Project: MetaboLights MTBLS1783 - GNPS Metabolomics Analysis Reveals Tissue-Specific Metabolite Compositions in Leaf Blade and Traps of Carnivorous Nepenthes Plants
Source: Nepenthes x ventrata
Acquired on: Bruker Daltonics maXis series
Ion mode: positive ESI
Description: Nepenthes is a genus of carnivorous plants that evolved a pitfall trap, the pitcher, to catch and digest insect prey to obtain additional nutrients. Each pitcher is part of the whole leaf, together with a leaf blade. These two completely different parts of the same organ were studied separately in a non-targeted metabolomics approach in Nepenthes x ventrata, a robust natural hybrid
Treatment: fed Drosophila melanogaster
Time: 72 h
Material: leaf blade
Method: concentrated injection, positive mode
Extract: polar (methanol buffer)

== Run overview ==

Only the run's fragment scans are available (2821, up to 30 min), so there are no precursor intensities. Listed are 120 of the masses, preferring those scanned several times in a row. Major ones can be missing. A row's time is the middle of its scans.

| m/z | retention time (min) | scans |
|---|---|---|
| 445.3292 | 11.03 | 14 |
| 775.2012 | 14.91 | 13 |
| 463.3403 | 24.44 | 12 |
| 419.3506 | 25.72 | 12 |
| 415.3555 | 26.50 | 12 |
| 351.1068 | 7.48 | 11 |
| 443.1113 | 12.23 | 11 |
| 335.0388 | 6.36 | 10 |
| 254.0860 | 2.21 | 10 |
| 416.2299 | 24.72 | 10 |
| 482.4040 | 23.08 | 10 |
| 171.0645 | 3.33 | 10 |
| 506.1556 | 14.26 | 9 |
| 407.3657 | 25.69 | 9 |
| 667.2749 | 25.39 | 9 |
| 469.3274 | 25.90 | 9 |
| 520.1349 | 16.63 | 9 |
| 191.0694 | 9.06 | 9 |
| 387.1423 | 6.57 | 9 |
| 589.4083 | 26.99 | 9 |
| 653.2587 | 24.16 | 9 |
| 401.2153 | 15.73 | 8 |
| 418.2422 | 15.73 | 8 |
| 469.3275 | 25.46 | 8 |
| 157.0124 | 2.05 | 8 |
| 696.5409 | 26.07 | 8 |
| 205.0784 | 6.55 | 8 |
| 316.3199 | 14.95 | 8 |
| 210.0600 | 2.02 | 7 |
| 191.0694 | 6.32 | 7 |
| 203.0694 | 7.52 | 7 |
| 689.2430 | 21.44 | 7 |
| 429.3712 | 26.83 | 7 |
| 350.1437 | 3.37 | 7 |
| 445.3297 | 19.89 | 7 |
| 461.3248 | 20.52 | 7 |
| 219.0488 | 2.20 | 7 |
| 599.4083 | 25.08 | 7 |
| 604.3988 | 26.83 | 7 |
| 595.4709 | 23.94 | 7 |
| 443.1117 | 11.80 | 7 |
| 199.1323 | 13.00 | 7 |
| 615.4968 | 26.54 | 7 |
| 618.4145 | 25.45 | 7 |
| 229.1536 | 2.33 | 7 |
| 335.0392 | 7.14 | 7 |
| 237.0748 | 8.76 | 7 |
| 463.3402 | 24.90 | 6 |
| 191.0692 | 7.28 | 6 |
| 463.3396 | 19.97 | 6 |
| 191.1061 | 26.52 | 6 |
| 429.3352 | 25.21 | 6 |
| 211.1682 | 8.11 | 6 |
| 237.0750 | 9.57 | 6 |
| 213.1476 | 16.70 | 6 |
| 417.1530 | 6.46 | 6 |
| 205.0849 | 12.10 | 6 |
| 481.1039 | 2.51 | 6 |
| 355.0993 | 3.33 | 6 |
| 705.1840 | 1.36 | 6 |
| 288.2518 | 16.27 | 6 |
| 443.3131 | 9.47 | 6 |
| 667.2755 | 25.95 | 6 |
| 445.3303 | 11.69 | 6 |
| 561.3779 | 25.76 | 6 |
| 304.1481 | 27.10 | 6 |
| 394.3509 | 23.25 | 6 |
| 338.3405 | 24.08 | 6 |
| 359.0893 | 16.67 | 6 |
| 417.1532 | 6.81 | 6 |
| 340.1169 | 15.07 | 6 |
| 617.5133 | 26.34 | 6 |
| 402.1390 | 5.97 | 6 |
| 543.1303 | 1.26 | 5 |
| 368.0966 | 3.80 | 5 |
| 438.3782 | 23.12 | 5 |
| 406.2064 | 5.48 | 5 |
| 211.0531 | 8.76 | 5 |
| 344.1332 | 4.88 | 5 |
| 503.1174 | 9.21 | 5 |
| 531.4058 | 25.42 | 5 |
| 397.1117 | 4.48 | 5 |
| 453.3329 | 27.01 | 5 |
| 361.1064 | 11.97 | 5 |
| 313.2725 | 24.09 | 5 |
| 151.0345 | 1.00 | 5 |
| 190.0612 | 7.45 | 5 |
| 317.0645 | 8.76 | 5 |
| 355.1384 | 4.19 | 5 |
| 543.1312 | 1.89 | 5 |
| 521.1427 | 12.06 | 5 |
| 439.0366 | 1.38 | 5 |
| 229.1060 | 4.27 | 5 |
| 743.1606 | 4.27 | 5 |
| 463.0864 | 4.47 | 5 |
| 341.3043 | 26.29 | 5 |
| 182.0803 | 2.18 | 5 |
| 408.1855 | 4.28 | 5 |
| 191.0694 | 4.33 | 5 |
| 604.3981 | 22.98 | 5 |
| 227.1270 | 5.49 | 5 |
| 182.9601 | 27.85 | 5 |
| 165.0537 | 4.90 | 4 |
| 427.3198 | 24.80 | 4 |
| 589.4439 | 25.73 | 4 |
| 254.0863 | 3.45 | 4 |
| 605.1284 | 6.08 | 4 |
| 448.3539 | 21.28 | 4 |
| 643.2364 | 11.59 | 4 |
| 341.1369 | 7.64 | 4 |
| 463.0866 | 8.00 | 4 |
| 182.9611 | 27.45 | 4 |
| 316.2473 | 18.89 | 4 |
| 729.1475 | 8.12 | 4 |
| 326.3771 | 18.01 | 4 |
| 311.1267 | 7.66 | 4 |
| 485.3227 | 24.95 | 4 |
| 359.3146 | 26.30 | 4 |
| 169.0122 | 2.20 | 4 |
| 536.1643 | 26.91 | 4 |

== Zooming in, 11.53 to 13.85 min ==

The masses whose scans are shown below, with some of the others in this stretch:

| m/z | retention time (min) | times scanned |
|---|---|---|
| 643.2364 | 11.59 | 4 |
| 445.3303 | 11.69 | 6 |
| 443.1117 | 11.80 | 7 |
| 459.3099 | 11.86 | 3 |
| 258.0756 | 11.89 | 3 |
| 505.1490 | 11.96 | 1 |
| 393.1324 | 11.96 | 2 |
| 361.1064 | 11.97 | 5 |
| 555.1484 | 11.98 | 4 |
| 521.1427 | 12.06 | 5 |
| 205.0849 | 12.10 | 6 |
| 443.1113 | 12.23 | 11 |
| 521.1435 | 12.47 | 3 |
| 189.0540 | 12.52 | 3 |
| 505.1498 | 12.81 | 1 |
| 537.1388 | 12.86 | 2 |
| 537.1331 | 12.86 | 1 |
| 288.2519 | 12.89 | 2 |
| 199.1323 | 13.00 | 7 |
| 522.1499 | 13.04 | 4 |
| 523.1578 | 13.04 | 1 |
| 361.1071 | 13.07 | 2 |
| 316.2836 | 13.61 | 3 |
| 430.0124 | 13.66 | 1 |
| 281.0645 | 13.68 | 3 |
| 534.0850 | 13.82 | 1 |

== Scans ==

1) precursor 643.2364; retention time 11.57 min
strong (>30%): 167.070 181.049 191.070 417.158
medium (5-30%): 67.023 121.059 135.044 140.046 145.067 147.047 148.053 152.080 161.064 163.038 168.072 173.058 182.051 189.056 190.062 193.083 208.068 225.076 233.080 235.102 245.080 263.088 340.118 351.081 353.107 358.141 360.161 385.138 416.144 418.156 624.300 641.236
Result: Fragment formulas: 417.158 C15H29O13+, 225.076 C11H13O5+, 191.070 C11H11O3+, 181.049 C9H9O4+, 173.058 C11H9O2+, 167.070 C9H11O3+. Likely formula C33H38O13 ([M+H]+, ion C33H39O13+).

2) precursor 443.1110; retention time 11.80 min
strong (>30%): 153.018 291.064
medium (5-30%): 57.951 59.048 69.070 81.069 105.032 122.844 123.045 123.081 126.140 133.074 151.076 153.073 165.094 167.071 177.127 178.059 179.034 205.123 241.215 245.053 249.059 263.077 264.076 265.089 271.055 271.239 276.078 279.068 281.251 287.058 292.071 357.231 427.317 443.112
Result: Low-mass fragments fit 81.069 C6H9+, 69.070 C5H9+.

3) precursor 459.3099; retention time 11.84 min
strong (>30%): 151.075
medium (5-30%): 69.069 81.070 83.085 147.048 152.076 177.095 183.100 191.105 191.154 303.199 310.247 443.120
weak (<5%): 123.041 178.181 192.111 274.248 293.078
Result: Assigned product ions: 151.075 C9H11O2+, 83.085 C6H11+, 81.070 C6H9+, 69.069 C5H9+. Ion formula probably C28H43O5+.

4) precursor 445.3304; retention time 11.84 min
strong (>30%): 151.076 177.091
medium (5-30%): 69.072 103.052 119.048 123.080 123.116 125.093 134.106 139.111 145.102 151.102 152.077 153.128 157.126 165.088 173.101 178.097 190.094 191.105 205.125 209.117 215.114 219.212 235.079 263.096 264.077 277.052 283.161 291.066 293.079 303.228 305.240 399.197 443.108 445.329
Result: Peaks explained: 177.091 C11H13O2+, 151.076 C9H11O2+, 119.048 C8H7O+. Ion formula probably C28H45O4+.

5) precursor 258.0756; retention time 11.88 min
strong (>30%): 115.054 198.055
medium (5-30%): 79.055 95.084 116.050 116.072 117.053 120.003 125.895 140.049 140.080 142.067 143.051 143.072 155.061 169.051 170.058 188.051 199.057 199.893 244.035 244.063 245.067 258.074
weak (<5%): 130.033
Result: Mass differences fit C2H4O2 to 198.055. Composition C14H12NO4+; not identified further. A better scan would help confirm this.

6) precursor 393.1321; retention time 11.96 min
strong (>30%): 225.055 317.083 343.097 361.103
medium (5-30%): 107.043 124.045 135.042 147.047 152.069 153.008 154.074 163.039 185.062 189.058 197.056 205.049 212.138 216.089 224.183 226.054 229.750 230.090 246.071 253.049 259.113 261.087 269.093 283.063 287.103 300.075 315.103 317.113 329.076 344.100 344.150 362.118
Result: Ion formula probably C23H21O6+. A better scan would help confirm this.

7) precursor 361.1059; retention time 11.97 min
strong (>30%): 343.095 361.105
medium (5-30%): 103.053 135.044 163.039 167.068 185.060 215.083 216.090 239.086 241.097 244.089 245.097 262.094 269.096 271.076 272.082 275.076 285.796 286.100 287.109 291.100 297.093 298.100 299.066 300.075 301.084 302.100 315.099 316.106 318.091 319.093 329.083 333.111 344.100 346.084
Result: Peaks explained: 343.095 C22H15O4+, 315.099 C21H15O3+, 301.084 C20H13O3+, 269.096 C20H13O+, 163.039 C9H7O3+, 103.053 C8H7+. Composition C22H17O5+; not identified further.

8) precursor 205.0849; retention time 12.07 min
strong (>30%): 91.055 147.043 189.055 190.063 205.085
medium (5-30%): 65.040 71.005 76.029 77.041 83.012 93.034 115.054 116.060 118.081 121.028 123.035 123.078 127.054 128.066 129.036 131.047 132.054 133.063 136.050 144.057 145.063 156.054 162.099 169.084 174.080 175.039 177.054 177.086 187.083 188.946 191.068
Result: Composition C12H13O3+; not identified further. A better scan would help confirm this.

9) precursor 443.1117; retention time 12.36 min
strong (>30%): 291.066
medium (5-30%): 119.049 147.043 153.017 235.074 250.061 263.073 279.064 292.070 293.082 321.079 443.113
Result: No confident match or formula.

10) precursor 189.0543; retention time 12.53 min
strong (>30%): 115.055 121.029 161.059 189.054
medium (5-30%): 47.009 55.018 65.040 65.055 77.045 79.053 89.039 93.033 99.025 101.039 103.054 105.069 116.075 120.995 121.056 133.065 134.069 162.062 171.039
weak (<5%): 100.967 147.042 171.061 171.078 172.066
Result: Mass differences fit CO to 161.059, C2H2O3 to 115.055. Assigned product ions: 161.059 C10H9O2+, 121.029 C7H5O2+. [M+H]+ of C11H8O3; probably Plumbagin, CC1=CC(=O)c2c(O)cccc2C1=O or a near isomer.
Structure candidates for C11H8O3 [M+H]+, most likely first: Plumbagin, CC1=CC(=O)c2c(O)cccc2C1=O (0.38) | Isoplumbagin, CC1=CC(=O)c2cccc(O)c2C1=O (0.07) | other (0.55)

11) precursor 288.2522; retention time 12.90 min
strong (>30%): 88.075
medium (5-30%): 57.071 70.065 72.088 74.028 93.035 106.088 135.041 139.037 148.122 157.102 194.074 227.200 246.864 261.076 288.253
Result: Fragments: 88.075 C4H10NO+, 70.065 C4H8N+. Tentatively Lauryl diethanolamide, CCCCCCCCCCCC(=O)N(CCO)CCO or a related isomer (C16H33NO3, [M+H]+).
Structure candidates for C16H33NO3 [M+H]+, most likely first: Lauryl diethanolamide, CCCCCCCCCCCC(=O)N(CCO)CCO (0.43) | other (0.57)

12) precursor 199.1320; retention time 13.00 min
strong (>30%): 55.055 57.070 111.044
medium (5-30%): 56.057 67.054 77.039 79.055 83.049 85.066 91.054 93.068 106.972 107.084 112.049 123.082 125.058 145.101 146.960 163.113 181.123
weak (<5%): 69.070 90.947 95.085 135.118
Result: Composition C11H19O3+; not identified further. A better scan would help confirm this.

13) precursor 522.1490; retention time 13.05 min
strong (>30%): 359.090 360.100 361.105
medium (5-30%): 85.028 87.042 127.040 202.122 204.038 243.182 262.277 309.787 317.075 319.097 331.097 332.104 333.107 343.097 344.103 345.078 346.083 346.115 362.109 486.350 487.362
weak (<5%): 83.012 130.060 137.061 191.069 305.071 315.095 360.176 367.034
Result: Low-mass fragments fit 85.028 C4H5O2+. Ranked ion formulas (unconfirmed): C26H24N3O9+ 0.10.

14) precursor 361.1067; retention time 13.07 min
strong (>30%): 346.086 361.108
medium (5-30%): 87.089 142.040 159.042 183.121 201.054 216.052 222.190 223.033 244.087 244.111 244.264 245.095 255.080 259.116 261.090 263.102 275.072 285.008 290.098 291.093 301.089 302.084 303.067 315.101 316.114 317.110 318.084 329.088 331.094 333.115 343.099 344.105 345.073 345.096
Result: Mass differences fit CH2O2 to 315.101. Ion formula probably C22H17O5+. A better scan would help confirm this.

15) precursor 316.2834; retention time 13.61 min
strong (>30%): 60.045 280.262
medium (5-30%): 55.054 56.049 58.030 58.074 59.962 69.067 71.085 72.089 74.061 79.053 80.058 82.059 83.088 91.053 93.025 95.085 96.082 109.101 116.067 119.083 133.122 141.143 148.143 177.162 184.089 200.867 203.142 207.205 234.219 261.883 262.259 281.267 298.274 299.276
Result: Mass differences fit H2O to 298.274, 2 H2O to 280.262. Assigned product ions: 298.274 C18H36NO2+, 280.262 C18H34NO+, 60.045 C2H6NO+, 56.049 C3H6N+. Likely formula C18H37NO3 ([M+H]+, ion C18H38NO3+).

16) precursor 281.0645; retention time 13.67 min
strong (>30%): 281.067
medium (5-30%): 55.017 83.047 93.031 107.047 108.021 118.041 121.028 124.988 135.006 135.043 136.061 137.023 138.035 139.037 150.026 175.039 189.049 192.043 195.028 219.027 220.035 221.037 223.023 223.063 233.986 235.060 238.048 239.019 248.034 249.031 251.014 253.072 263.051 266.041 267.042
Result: Mass differences fit C3H6 to 239.019, CH2O2 to 235.060, C6H10O4 to 135.006. Low-mass fragments fit 55.017 C3H3O+.

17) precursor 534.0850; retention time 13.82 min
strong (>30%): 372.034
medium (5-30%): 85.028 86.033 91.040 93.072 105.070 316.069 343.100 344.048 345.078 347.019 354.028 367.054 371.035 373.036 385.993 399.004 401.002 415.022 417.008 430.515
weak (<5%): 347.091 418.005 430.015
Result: Mass differences fit C6H10O5 to 372.034. Low-mass fragments fit 105.070 C8H9+, 85.028 C4H5O2+.

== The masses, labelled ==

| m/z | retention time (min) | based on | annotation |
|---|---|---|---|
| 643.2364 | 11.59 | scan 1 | probably C33H38O13 [M+H]+ |
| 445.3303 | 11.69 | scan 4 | tentatively C28H45O4+ |
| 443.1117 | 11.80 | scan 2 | unassigned |
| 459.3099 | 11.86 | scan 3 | tentatively C28H43O5+ |
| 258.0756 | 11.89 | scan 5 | probably C14H12NO4+ |
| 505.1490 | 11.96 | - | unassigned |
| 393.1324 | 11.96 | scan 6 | tentatively C23H21O6+ |
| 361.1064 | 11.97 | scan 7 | C22H17O5+ |
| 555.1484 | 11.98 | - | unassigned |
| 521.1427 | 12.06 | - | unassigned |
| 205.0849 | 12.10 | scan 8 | probably C12H13O3+ |
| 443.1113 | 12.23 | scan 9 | unassigned |
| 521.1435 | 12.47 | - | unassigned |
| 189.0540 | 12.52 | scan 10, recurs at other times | likely Plumbagin or an isomer, C11H8O3 [M+H]+ (perhaps background, or a peak's tail) |
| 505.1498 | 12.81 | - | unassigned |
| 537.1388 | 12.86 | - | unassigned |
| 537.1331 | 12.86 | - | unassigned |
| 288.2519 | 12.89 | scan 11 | tentatively Lauryl diethanolamide or an isomer, C16H33NO3 [M+H]+, usually a lab contaminant |
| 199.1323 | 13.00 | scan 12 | probably C11H19O3+ |
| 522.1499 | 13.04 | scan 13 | unassigned |
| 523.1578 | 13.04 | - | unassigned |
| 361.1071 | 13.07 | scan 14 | tentatively C22H17O5+ |
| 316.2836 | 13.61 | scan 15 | probably C18H37NO3 [M+H]+ |
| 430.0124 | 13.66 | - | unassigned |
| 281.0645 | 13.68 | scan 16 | unassigned |
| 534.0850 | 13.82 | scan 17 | unassigned |